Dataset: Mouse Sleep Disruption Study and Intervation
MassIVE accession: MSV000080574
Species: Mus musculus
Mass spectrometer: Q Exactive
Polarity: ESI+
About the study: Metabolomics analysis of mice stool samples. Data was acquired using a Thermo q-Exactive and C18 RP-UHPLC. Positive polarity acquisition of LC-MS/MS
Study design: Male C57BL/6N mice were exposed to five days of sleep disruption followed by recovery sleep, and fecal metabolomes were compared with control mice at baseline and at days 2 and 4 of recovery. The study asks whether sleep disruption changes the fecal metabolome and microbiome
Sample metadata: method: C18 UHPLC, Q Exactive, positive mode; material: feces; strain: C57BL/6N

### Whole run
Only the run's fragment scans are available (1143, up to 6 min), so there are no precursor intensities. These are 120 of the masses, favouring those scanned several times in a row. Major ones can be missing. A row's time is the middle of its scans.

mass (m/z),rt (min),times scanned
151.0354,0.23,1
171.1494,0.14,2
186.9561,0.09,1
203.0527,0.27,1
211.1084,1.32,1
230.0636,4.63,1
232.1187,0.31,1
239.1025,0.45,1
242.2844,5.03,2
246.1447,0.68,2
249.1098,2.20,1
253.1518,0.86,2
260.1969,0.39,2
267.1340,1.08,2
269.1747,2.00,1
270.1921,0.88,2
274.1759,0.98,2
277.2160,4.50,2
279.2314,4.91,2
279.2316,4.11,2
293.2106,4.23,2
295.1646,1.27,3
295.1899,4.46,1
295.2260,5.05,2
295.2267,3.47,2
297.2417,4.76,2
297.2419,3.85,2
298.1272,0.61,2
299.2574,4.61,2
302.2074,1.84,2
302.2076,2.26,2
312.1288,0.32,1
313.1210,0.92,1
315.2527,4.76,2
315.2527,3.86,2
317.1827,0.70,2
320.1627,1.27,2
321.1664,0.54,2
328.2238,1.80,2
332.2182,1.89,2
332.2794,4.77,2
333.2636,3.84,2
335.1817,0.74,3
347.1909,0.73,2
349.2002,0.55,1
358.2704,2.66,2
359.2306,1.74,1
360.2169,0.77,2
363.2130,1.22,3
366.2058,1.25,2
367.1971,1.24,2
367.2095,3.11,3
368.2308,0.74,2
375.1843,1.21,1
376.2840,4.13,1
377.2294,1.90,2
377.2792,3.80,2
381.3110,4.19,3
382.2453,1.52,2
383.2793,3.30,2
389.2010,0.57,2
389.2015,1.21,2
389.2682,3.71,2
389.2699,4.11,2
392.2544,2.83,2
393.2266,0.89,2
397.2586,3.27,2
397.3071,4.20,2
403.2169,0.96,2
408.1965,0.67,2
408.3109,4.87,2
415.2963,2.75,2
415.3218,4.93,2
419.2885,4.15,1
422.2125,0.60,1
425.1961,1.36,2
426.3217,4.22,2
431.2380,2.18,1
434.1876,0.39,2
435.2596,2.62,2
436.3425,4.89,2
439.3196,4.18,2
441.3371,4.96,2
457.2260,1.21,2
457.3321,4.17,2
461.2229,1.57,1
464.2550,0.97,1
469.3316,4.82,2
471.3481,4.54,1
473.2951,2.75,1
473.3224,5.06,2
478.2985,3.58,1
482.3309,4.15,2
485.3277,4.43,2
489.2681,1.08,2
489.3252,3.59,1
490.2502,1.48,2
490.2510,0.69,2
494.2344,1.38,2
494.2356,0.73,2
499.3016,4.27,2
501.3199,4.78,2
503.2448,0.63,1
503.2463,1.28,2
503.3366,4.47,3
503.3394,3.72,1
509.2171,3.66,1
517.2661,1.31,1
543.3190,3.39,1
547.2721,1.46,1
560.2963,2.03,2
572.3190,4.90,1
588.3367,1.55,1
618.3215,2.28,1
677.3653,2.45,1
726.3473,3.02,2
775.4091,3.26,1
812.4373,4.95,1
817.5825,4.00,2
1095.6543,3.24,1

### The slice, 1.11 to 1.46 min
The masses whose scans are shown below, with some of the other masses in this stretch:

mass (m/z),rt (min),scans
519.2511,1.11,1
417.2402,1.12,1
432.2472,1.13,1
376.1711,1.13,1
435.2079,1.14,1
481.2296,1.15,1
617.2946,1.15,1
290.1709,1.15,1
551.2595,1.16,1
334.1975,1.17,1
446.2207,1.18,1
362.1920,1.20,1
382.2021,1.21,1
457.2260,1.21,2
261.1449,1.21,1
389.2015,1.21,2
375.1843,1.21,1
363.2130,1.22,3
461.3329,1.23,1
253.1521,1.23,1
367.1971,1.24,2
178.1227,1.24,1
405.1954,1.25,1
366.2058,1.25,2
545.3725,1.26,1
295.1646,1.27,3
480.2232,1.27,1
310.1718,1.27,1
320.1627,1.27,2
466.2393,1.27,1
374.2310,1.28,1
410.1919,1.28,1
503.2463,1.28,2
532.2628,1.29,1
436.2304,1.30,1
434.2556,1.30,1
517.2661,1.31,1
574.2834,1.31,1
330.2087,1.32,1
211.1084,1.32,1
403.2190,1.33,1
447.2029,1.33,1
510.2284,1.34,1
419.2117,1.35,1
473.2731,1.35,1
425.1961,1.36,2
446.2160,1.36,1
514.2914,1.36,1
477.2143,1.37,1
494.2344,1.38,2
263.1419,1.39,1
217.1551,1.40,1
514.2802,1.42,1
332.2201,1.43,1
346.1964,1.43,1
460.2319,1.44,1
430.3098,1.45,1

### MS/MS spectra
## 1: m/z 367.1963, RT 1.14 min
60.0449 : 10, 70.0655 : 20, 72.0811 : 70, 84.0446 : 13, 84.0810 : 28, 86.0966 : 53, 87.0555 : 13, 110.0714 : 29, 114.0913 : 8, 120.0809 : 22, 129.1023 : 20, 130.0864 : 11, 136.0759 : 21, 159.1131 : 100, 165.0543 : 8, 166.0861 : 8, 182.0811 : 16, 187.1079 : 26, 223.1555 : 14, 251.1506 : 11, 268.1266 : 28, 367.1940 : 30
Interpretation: Fragments with one fitting formula: 159.1131 C7H15N2O2+, 136.0759 C8H10NO+, 130.0864 C6H12NO2+, 87.0555 C3H7N2O+, 86.0966 C5H12N+, 84.0810 C5H10N+, 84.0446 C4H6NO+, 72.0811 C4H10N+, 70.0655 C4H8N+, 60.0449 C2H6NO+. No confident formula. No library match.

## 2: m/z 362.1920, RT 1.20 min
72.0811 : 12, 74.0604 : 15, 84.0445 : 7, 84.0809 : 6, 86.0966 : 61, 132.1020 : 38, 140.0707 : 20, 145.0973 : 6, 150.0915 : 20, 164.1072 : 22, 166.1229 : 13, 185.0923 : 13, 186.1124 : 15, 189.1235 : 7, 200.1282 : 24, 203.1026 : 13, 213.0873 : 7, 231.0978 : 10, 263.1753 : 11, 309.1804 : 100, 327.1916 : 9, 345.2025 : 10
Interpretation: Likely formula C15H27N3O7 ([M+H]+, ion C15H28N3O7+). Estimated probability 0.96.
Annotated peaks:
  m/z 231.0978 C9H15N2O5+
  m/z 213.0873 C9H13N2O4+
  m/z 203.1026 C8H15N2O4+
  m/z 200.1282 C10H18NO3+
  m/z 189.1235 C8H17N2O3+
  m/z 186.1124 C9H16NO3+
  m/z 185.0923 C8H13N2O3+
  m/z 166.1229 C10H16NO+
  m/z 164.1072 C10H14NO+
  m/z 150.0915 C9H12NO+
  m/z 145.0973 C6H13N2O2+
  m/z 140.0707 C7H10NO2+
  m/z 132.1020 C6H14NO2+
  m/z 86.0966 C5H12N+
  m/z 84.0809 C5H10N+
  m/z 84.0445 C4H6NO+
  m/z 74.0604 C3H8NO+
  m/z 72.0811 C4H10N+

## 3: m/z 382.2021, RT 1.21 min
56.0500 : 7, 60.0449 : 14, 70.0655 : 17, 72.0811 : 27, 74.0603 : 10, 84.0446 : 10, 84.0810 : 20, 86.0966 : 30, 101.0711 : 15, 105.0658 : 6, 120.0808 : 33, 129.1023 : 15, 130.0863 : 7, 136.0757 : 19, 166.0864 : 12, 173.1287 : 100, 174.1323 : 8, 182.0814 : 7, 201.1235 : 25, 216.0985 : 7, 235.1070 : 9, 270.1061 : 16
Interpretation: Fragments with one fitting formula: 105.0658 C3H9N2O2+, 101.0711 C4H9N2O+, 86.0966 C5H12N+, 84.0810 C5H10N+, 84.0446 C4H6NO+, 74.0603 C3H8NO+, 72.0811 C4H10N+, 70.0655 C4H8N+, 60.0449 C2H6NO+, 56.0500 C3H6N+. No confident formula. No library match.

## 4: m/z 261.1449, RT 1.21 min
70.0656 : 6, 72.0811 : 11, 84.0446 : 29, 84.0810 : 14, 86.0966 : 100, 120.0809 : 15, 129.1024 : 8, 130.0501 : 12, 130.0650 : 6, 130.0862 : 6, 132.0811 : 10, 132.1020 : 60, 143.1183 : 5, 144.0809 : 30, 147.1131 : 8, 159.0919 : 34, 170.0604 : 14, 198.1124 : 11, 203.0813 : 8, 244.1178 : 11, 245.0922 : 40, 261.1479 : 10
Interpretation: Tentatively gamma-Glutamylleucine, CC(C)CC(NC(=O)CCC(N)C(=O)O)C(=O)O or a related isomer (C11H20N2O5, [M+H]+). Estimated probability 0.52. Likely class: Carboxylic acids and derivatives.
Annotated peaks:
  m/z 261.1479 C11H21N2O5+ (precursor)
  m/z 244.1178 C11H18NO5+ (NH3 lost)
  m/z 198.1124 C10H16NO3+ (CH5NO2 lost)
  m/z 159.0919 C10H11N2+
  m/z 147.1131 C6H15N2O2+
  m/z 144.0809 C10H10N+
  m/z 143.1183 C7H15N2O+
  m/z 132.1020 C6H14NO2+
  m/z 132.0811 C9H10N+
  m/z 130.0862 C6H12NO2+
  m/z 130.0650 C9H8N+
  m/z 130.0501 C5H8NO3+
  m/z 86.0966 C5H12N+
  m/z 84.0810 C5H10N+
  m/z 84.0446 C4H6NO+
  m/z 72.0811 C4H10N+
  m/z 70.0656 C4H8N+

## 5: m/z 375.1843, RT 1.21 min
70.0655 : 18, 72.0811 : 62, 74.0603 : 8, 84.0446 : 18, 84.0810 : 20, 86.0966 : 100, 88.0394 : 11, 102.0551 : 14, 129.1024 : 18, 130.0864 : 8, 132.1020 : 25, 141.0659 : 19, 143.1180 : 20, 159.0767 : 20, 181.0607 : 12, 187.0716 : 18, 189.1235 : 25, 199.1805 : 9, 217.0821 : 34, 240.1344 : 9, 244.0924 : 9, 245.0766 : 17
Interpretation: Fragments with one fitting formula: 159.0767 C6H11N2O3+, 141.0659 C6H9N2O2+, 130.0864 C6H12NO2+, 102.0551 C4H8NO2+, 88.0394 C3H6NO2+, 86.0966 C5H12N+, 84.0810 C5H10N+, 84.0446 C4H6NO+, 74.0603 C3H8NO+, 72.0811 C4H10N+, 70.0655 C4H8N+. No confident formula. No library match.

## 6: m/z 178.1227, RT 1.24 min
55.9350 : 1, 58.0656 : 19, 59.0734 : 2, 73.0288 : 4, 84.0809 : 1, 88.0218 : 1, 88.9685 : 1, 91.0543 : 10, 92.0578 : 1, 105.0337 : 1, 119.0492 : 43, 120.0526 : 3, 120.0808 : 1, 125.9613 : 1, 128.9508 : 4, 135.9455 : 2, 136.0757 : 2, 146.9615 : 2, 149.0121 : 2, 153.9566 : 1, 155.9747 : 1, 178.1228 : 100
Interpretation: Likely trimethyl(phenacyl)azanium, C[N+](C)(C)CC(=O)c1ccccc1 (C11H16NO, [M]+). Estimated probability 0.76.
Chance of each structure for C11H16NO [M]+:
  trimethyl(phenacyl)azanium, C[N+](C)(C)CC(=O)c1ccccc1, p=0.76
  something else, p=0.24
Annotated peaks:
  m/z 178.1228 C11H16NO+ (precursor)
  m/z 136.0757 C8H10NO+ (C3H6 lost)
  m/z 119.0492 C8H7O+ (piece *CC(=O)c1ccccc1)
  m/z 91.0543 C7H7+ (C4H9NO lost)
  m/z 58.0656 C3H8N+ dimethyliminium

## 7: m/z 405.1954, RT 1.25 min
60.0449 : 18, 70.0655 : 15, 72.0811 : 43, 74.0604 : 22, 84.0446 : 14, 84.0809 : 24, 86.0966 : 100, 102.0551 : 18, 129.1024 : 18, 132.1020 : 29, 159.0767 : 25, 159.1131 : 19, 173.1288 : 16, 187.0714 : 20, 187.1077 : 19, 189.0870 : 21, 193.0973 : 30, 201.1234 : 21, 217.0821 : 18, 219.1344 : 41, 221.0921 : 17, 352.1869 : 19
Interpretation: Likely formula C16H28N4O8 ([M+H]+, ion C16H29N4O8+). This scan alone may not settle the call. Estimated probability 0.72.
Annotated peaks:
  m/z 221.0921 C11H13N2O3+
  m/z 219.1344 C9H19N2O4+
  m/z 217.0821 C8H13N2O5+
  m/z 201.1234 C9H17N2O3+
  m/z 193.0973 C10H13N2O2+
  m/z 189.0870 C7H13N2O4+
  m/z 187.1077 C8H15N2O3+
  m/z 187.0714 C7H11N2O4+
  m/z 173.1288 C8H17N2O2+
  m/z 159.1131 C7H15N2O2+
  m/z 159.0767 C6H11N2O3+
  m/z 132.1020 C6H14NO2+
  m/z 102.0551 C4H8NO2+
  m/z 86.0966 C5H12N+
  m/z 84.0809 C5H10N+
  m/z 84.0446 C4H6NO+
  m/z 74.0604 C3H8NO+
  m/z 72.0811 C4H10N+
  m/z 70.0655 C4H8N+
  m/z 60.0449 C2H6NO+

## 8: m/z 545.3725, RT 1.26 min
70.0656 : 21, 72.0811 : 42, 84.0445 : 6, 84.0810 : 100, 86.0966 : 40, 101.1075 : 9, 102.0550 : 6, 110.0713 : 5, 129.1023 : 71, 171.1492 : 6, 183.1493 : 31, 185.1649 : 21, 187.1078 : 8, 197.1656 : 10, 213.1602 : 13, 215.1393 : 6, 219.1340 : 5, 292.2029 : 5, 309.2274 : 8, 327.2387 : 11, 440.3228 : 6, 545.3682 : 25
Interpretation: Fragments with one fitting formula: 110.0713 C5H8N3+, 102.0550 C4H8NO2+, 101.1075 C5H13N2+, 86.0966 C5H12N+, 84.0810 C5H10N+, 84.0445 C4H6NO+, 72.0811 C4H10N+, 70.0656 C4H8N+. No confident formula. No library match.

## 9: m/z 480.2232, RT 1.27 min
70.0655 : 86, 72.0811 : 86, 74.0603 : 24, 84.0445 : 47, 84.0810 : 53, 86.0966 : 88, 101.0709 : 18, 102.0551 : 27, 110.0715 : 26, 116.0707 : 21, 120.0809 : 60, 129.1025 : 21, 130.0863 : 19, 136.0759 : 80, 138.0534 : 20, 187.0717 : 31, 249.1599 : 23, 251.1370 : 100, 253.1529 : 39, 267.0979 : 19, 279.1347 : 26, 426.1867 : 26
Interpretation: Best ion formula, uncertain: C24H34NO9+. The call may need more than this one scan. Estimated probability 0.51.
Annotated peaks:
  m/z 426.1867 C21H30O9+•

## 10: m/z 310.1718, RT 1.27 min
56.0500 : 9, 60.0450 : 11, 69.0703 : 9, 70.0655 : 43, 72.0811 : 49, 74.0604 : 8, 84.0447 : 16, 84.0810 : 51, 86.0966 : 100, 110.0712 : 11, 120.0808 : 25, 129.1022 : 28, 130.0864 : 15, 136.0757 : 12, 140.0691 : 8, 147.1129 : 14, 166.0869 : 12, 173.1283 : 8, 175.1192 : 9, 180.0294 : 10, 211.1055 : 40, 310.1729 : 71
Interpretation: Best ion formula, uncertain: C13H25N3NaO4+. This scan alone may not settle the call. Estimated probability 0.67.
Annotated peaks:
  m/z 310.1729 C13H25N3NaO4+ (precursor)
  m/z 211.1055 C8H16N2NaO3+ (C5H9NO lost)
  m/z 173.1283 C8H17N2O2+
  m/z 166.0869 C9H12NO2+
  m/z 147.1129 C6H15N2O2+
  m/z 140.0691 C5H11NNaO2+
  m/z 136.0757 C8H10NO+
  m/z 130.0864 C6H12NO2+
  m/z 110.0712 C5H8N3+
  m/z 86.0966 C5H12N+
  m/z 84.0810 C5H10N+
  m/z 84.0447 C4H6NO+
  m/z 74.0604 C3H8NO+
  m/z 72.0811 C4H10N+
  m/z 70.0655 C4H8N+
  m/z 69.0703 C5H9+
  m/z 60.0450 C2H6NO+
  m/z 56.0500 C3H6N+

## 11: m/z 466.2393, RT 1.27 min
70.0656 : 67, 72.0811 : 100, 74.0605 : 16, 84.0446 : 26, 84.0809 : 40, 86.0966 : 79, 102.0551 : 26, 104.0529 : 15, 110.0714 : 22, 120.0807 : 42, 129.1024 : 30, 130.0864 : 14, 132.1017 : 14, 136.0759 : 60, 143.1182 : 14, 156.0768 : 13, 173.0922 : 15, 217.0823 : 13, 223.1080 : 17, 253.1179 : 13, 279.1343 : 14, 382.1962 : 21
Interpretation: Fragments with one fitting formula: 173.0922 C7H13N2O3+, 156.0768 C6H10N3O2+, 143.1182 C7H15N2O+, 136.0759 C8H10NO+, 130.0864 C6H12NO2+, 110.0714 C5H8N3+, 102.0551 C4H8NO2+, 86.0966 C5H12N+, 84.0809 C5H10N+, 84.0446 C4H6NO+, 74.0605 C3H8NO+, 72.0811 C4H10N+, 70.0656 C4H8N+. Ranked ion formulas (unconfirmed): C19H36N3O10+ 0.16. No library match.

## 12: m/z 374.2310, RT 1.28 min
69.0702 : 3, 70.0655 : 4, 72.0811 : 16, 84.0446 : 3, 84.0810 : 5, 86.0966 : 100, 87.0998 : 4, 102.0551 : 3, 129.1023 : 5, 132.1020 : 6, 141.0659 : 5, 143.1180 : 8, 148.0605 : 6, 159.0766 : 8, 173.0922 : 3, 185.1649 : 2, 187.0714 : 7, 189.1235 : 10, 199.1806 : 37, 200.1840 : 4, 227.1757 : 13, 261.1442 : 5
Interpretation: Likely formula C17H31N3O6 ([M+H]+, ion C17H32N3O6+). Estimated probability 1.00.
Chance of each structure for C17H31N3O6 [M+H]+:
  Leu-Leu-Glu, CC(C)CC(N)C(=O)NC(CC(C)C)C(=O)NC(CCC(=O)O)C(=O)O, p=0.11
  Ile-Leu-Glu, CCC(C)C(N)C(=O)NC(CC(C)C)C(=O)NC(CCC(=O)O)C(=O)O, p=0.06
  Ile-Ile-Glu, CCC(C)C(N)C(=O)NC(C(=O)NC(CCC(=O)O)C(=O)O)C(C)CC, p=0.04
  something else, p=0.79
Annotated peaks:
  m/z 261.1442 C11H21N2O5+
  m/z 227.1757 C12H23N2O2+
  m/z 199.1806 C11H23N2O+
  m/z 189.1235 C8H17N2O3+
  m/z 187.0714 C7H11N2O4+
  m/z 159.0766 C6H11N2O3+
  m/z 148.0605 C5H10NO4+
  m/z 143.1180 C7H15N2O+
  m/z 141.0659 C6H9N2O2+
  m/z 132.1020 C6H14NO2+
  m/z 86.0966 C5H12N+
  m/z 84.0810 C5H10N+
  m/z 72.0811 C4H10N+
  m/z 70.0655 C4H8N+

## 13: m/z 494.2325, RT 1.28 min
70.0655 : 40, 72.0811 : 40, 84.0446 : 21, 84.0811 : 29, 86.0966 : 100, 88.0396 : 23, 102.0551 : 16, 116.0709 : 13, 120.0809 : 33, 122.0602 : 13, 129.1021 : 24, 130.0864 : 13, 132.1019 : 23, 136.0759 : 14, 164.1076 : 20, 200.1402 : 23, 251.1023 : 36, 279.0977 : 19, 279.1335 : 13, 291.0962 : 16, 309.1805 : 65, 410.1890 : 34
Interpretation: Fragments with one fitting formula: 164.1076 C10H14NO+, 136.0759 C8H10NO+, 130.0864 C6H12NO2+, 116.0709 C5H10NO2+, 102.0551 C4H8NO2+, 88.0396 C3H6NO2+, 86.0966 C5H12N+, 84.0811 C5H10N+, 84.0446 C4H6NO+, 72.0811 C4H10N+, 70.0655 C4H8N+. Ranked ion formulas (unconfirmed): C24H36N3O6S+ 0.21. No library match.

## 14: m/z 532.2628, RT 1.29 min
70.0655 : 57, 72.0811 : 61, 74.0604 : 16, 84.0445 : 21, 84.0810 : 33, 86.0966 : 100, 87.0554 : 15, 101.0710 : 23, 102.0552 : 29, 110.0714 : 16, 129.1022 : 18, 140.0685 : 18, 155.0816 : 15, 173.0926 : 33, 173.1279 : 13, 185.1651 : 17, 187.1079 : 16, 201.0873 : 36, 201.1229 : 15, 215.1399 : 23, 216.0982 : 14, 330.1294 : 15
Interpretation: Fragments with one fitting formula: 102.0552 C4H8NO2+, 101.0710 C4H9N2O+, 87.0554 C3H7N2O+, 86.0966 C5H12N+, 84.0810 C5H10N+, 84.0445 C4H6NO+, 74.0604 C3H8NO+, 72.0811 C4H10N+, 70.0655 C4H8N+. No confident formula. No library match.

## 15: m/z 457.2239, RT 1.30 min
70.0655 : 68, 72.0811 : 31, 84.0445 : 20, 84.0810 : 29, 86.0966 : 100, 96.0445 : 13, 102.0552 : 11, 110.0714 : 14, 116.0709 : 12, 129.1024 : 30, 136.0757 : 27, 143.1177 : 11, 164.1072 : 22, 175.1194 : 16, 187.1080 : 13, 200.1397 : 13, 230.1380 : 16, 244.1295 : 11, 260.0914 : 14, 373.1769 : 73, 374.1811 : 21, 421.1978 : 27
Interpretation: Fragments with one fitting formula: 116.0709 C5H10NO2+, 102.0552 C4H8NO2+, 96.0445 C5H6NO+, 86.0966 C5H12N+, 84.0810 C5H10N+, 84.0445 C4H6NO+, 72.0811 C4H10N+, 70.0655 C4H8N+. No confident formula. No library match.

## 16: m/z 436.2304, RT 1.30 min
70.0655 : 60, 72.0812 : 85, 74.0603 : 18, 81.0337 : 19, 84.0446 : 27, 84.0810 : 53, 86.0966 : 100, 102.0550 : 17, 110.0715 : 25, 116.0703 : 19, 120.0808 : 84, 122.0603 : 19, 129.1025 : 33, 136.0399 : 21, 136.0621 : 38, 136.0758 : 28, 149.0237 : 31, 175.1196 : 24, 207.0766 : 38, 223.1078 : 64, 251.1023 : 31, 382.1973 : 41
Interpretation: Fragments with one fitting formula: 122.0603 C7H8NO+, 116.0703 C5H10NO2+, 102.0550 C4H8NO2+, 86.0966 C5H12N+, 84.0810 C5H10N+, 84.0446 C4H6NO+, 81.0337 C5H5O+, 74.0603 C3H8NO+, 72.0812 C4H10N+, 70.0655 C4H8N+. No confident formula. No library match.

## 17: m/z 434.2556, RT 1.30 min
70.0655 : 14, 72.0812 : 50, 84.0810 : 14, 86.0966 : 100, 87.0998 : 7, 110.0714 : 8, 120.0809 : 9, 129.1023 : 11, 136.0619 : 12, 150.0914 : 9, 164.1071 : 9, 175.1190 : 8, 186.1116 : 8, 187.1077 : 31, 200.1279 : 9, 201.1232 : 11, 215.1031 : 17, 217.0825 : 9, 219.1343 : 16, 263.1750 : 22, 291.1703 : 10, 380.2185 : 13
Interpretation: Fragments with one fitting formula: 110.0714 C5H8N3+, 86.0966 C5H12N+, 84.0810 C5H10N+, 72.0812 C4H10N+, 70.0655 C4H8N+. No confident formula. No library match.

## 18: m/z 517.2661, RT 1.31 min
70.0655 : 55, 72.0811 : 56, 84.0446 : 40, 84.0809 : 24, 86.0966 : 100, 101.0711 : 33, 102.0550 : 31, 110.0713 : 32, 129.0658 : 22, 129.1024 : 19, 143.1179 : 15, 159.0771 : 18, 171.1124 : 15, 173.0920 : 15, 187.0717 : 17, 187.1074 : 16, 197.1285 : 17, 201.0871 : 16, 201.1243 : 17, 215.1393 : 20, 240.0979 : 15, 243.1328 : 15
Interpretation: Fragments with one fitting formula: 173.0920 C7H13N2O3+, 129.0658 C5H9N2O2+, 110.0713 C5H8N3+, 102.0550 C4H8NO2+, 101.0711 C4H9N2O+, 86.0966 C5H12N+, 84.0809 C5H10N+, 84.0446 C4H6NO+, 72.0811 C4H10N+, 70.0655 C4H8N+. Ranked ion formulas (unconfirmed): C26H37N4O7+ 0.10. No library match.

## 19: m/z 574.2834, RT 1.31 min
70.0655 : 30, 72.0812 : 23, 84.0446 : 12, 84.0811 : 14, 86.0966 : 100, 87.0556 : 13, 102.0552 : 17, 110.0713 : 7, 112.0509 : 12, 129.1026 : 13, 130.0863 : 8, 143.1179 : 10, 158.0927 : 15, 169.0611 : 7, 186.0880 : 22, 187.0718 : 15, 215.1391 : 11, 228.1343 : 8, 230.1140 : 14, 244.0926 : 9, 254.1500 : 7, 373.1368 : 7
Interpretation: Fragments with one fitting formula: 169.0611 C7H9N2O3+, 110.0713 C5H8N3+, 102.0552 C4H8NO2+, 87.0556 C3H7N2O+, 86.0966 C5H12N+, 84.0811 C5H10N+, 84.0446 C4H6NO+, 72.0812 C4H10N+, 70.0655 C4H8N+. No confident formula. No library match.

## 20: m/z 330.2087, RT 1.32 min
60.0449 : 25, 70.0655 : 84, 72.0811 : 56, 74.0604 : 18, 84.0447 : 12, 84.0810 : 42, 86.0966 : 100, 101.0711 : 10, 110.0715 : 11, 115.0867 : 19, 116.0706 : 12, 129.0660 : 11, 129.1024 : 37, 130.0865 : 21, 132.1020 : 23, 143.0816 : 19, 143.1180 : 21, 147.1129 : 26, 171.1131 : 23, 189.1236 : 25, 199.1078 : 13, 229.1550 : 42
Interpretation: Fragments with one fitting formula: 130.0865 C6H12NO2+, 129.0660 C5H9N2O2+, 116.0706 C5H10NO2+, 115.0867 C5H11N2O+, 101.0711 C4H9N2O+, 86.0966 C5H12N+, 84.0810 C5H10N+, 84.0447 C4H6NO+, 74.0604 C3H8NO+, 72.0811 C4H10N+, 70.0655 C4H8N+, 60.0449 C2H6NO+. Ranked ion formulas (unconfirmed): C17H32NO3S+ 0.09. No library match.

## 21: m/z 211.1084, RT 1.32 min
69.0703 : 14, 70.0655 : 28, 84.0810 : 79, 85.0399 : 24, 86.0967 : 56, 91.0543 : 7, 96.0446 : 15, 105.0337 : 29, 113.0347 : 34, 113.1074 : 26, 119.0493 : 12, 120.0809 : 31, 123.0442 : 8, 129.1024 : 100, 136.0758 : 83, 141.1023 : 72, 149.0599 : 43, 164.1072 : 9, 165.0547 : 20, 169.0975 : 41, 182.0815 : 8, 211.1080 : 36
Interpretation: Likely formula C10H14N2O3 ([M+H]+, ion C10H15N2O3+). Estimated probability 0.75.
Annotated peaks:
  m/z 211.1080 C10H15N2O3+ (precursor)
  m/z 182.0815 C9H12NO3+ (CH3N lost)
  m/z 169.0975 C8H13N2O2+ (C2H2O lost)
  m/z 165.0547 C9H9O3+ (CH6N2 lost)
  m/z 149.0599 C9H9O2+ (CH6N2O lost)
  m/z 141.1023 C7H13N2O+ (C3H2O2 lost)
  m/z 136.0758 C8H10NO+ (C2H5NO2 lost)
  m/z 123.0442 C7H7O2+ (C3H8N2O lost)
  m/z 119.0493 C8H7O+ (C2H8N2O2 lost)
  m/z 113.1074 C6H13N2+ (C4H2O3 lost)
  m/z 113.0347 C4H5N2O2+ (C6H10O lost)
  m/z 105.0337 C7H5O+
  m/z 96.0446 C5H6NO+
  m/z 91.0543 C7H7+
  m/z 86.0967 C5H12N+
  m/z 85.0399 C3H5N2O+
  m/z 84.0810 C5H10N+
  m/z 70.0655 C4H8N+
  m/z 69.0703 C5H9+

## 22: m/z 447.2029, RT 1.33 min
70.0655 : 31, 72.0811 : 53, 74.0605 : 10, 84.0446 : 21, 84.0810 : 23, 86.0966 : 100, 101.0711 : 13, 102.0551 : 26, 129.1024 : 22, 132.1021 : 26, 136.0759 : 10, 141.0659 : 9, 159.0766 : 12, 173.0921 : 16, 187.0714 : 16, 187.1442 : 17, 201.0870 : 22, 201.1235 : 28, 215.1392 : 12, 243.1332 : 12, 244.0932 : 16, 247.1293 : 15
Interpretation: Fragments with one fitting formula: 173.0921 C7H13N2O3+, 159.0766 C6H11N2O3+, 141.0659 C6H9N2O2+, 136.0759 C8H10NO+, 132.1021 C6H14NO2+, 102.0551 C4H8NO2+, 101.0711 C4H9N2O+, 86.0966 C5H12N+, 84.0810 C5H10N+, 84.0446 C4H6NO+, 74.0605 C3H8NO+, 72.0811 C4H10N+, 70.0655 C4H8N+. Ranked ion formulas (unconfirmed): C25H27N4O4+ 0.40. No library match.

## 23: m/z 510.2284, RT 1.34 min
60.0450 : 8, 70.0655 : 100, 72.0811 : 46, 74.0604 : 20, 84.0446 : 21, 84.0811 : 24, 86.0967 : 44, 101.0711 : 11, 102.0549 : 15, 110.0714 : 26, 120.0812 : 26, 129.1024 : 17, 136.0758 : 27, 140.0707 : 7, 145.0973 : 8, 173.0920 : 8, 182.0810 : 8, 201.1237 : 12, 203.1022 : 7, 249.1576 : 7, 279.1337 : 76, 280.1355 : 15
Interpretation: Fragments with one fitting formula: 173.0920 C7H13N2O3+, 145.0973 C6H13N2O2+, 102.0549 C4H8NO2+, 101.0711 C4H9N2O+, 86.0967 C5H12N+, 84.0811 C5H10N+, 84.0446 C4H6NO+, 74.0604 C3H8NO+, 72.0811 C4H10N+, 70.0655 C4H8N+, 60.0450 C2H6NO+. Ranked ion formulas (unconfirmed): C20H36N3O12+ 0.12. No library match.

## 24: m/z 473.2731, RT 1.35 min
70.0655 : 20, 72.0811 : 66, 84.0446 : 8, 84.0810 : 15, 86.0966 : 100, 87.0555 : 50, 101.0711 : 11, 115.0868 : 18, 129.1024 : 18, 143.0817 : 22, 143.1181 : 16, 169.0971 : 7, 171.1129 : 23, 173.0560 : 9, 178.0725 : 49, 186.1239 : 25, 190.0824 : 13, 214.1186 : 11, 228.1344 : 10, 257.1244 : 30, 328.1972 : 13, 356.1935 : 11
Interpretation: Fragments with one fitting formula: 143.1181 C7H15N2O+, 143.0817 C6H11N2O2+, 115.0868 C5H11N2O+, 101.0711 C4H9N2O+, 87.0555 C3H7N2O+, 86.0966 C5H12N+, 84.0810 C5H10N+, 84.0446 C4H6NO+, 72.0811 C4H10N+, 70.0655 C4H8N+. No confident formula. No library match.

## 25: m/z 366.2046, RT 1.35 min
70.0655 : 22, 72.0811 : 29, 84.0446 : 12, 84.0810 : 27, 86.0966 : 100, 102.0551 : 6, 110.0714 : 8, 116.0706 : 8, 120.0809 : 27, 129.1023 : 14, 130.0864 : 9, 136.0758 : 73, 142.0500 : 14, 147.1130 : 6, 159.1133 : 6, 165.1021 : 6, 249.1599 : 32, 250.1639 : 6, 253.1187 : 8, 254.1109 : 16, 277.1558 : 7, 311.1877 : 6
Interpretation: Best ion formula, uncertain: C18H28N3O5+. This scan alone may not settle the call. Estimated probability 0.61.
Annotated peaks:
  m/z 277.1558 C15H21N2O3+ (C3H7NO2 lost)
  m/z 253.1187 C12H17N2O4+
  m/z 249.1599 C14H21N2O2+
  m/z 165.1021 C9H13N2O+
  m/z 159.1133 C7H15N2O2+
  m/z 147.1130 C6H15N2O2+
  m/z 142.0500 C6H8NO3+
  m/z 136.0758 C8H10NO+
  m/z 130.0864 C6H12NO2+
  m/z 116.0706 C5H10NO2+
  m/z 110.0714 C5H8N3+
  m/z 102.0551 C4H8NO2+
  m/z 86.0966 C5H12N+
  m/z 84.0810 C5H10N+
  m/z 84.0446 C4H6NO+
  m/z 72.0811 C4H10N+
  m/z 70.0655 C4H8N+

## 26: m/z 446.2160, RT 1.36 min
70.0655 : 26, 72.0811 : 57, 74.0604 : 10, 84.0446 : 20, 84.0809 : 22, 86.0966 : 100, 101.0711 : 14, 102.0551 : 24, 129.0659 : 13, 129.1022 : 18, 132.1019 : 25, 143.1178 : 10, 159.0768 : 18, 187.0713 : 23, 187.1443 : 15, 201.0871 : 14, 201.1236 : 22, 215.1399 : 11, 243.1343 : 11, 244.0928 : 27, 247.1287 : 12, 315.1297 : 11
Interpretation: Fragments with one fitting formula: 159.0768 C6H11N2O3+, 129.0659 C5H9N2O2+, 102.0551 C4H8NO2+, 101.0711 C4H9N2O+, 86.0966 C5H12N+, 84.0809 C5H10N+, 84.0446 C4H6NO+, 74.0604 C3H8NO+, 72.0811 C4H10N+, 70.0655 C4H8N+. No confident formula. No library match.

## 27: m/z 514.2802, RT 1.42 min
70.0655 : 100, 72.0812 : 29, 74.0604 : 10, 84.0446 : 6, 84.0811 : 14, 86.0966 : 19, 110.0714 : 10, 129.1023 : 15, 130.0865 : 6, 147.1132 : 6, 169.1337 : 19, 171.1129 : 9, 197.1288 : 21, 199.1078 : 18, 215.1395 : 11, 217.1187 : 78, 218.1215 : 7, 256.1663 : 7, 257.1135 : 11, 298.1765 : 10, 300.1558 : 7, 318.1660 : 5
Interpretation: Fragments with one fitting formula: 147.1132 C6H15N2O2+, 130.0865 C6H12NO2+, 86.0966 C5H12N+, 84.0811 C5H10N+, 84.0446 C4H6NO+, 74.0604 C3H8NO+, 72.0812 C4H10N+, 70.0655 C4H8N+. No confident formula. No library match.

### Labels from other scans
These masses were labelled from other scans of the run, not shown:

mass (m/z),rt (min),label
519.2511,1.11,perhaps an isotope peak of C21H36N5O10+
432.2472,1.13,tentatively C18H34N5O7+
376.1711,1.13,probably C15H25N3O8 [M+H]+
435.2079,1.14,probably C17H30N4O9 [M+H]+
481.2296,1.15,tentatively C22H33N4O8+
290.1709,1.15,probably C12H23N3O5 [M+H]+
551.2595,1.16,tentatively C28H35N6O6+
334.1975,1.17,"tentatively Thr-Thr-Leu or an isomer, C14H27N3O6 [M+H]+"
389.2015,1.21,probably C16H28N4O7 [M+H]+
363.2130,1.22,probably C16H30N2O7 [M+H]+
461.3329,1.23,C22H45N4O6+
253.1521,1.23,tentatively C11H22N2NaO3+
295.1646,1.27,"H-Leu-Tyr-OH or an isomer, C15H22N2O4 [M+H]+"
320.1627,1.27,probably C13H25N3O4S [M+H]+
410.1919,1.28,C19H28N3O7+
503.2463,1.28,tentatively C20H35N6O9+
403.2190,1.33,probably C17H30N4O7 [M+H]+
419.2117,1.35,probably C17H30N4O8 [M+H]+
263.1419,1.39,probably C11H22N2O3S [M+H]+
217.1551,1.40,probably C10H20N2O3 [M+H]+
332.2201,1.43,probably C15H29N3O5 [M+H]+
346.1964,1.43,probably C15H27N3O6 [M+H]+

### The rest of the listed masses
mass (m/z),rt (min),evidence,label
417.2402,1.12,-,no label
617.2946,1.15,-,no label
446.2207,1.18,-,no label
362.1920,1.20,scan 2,probably C15H27N3O7 [M+H]+
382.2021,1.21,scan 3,no label
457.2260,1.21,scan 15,no label
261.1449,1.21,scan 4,"tentatively gamma-Glutamylleucine or an isomer, C11H20N2O5 [M+H]+"
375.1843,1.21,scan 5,no label
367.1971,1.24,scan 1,no label
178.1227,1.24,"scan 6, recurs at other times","likely trimethyl(phenacyl)azanium, C11H16NO [M]+ (perhaps background, or a peak's tail)"
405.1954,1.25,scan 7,probably C16H28N4O8 [M+H]+
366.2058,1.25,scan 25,tentatively C18H28N3O5+
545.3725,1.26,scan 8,no label
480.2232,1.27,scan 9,tentatively C24H34NO9+
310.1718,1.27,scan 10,tentatively C13H25N3NaO4+
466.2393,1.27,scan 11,no label
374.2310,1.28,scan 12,probably C17H31N3O6 [M+H]+
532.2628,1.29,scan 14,no label
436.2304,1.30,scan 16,no label
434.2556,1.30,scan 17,no label
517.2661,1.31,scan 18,no label
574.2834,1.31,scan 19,no label
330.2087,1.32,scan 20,no label
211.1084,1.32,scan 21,probably C10H14N2O3 [M+H]+
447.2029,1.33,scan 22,no label
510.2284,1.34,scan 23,no label
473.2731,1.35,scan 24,no label
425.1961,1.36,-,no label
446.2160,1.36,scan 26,no label
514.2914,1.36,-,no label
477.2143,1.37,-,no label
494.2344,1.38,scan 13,no label
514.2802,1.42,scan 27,no label
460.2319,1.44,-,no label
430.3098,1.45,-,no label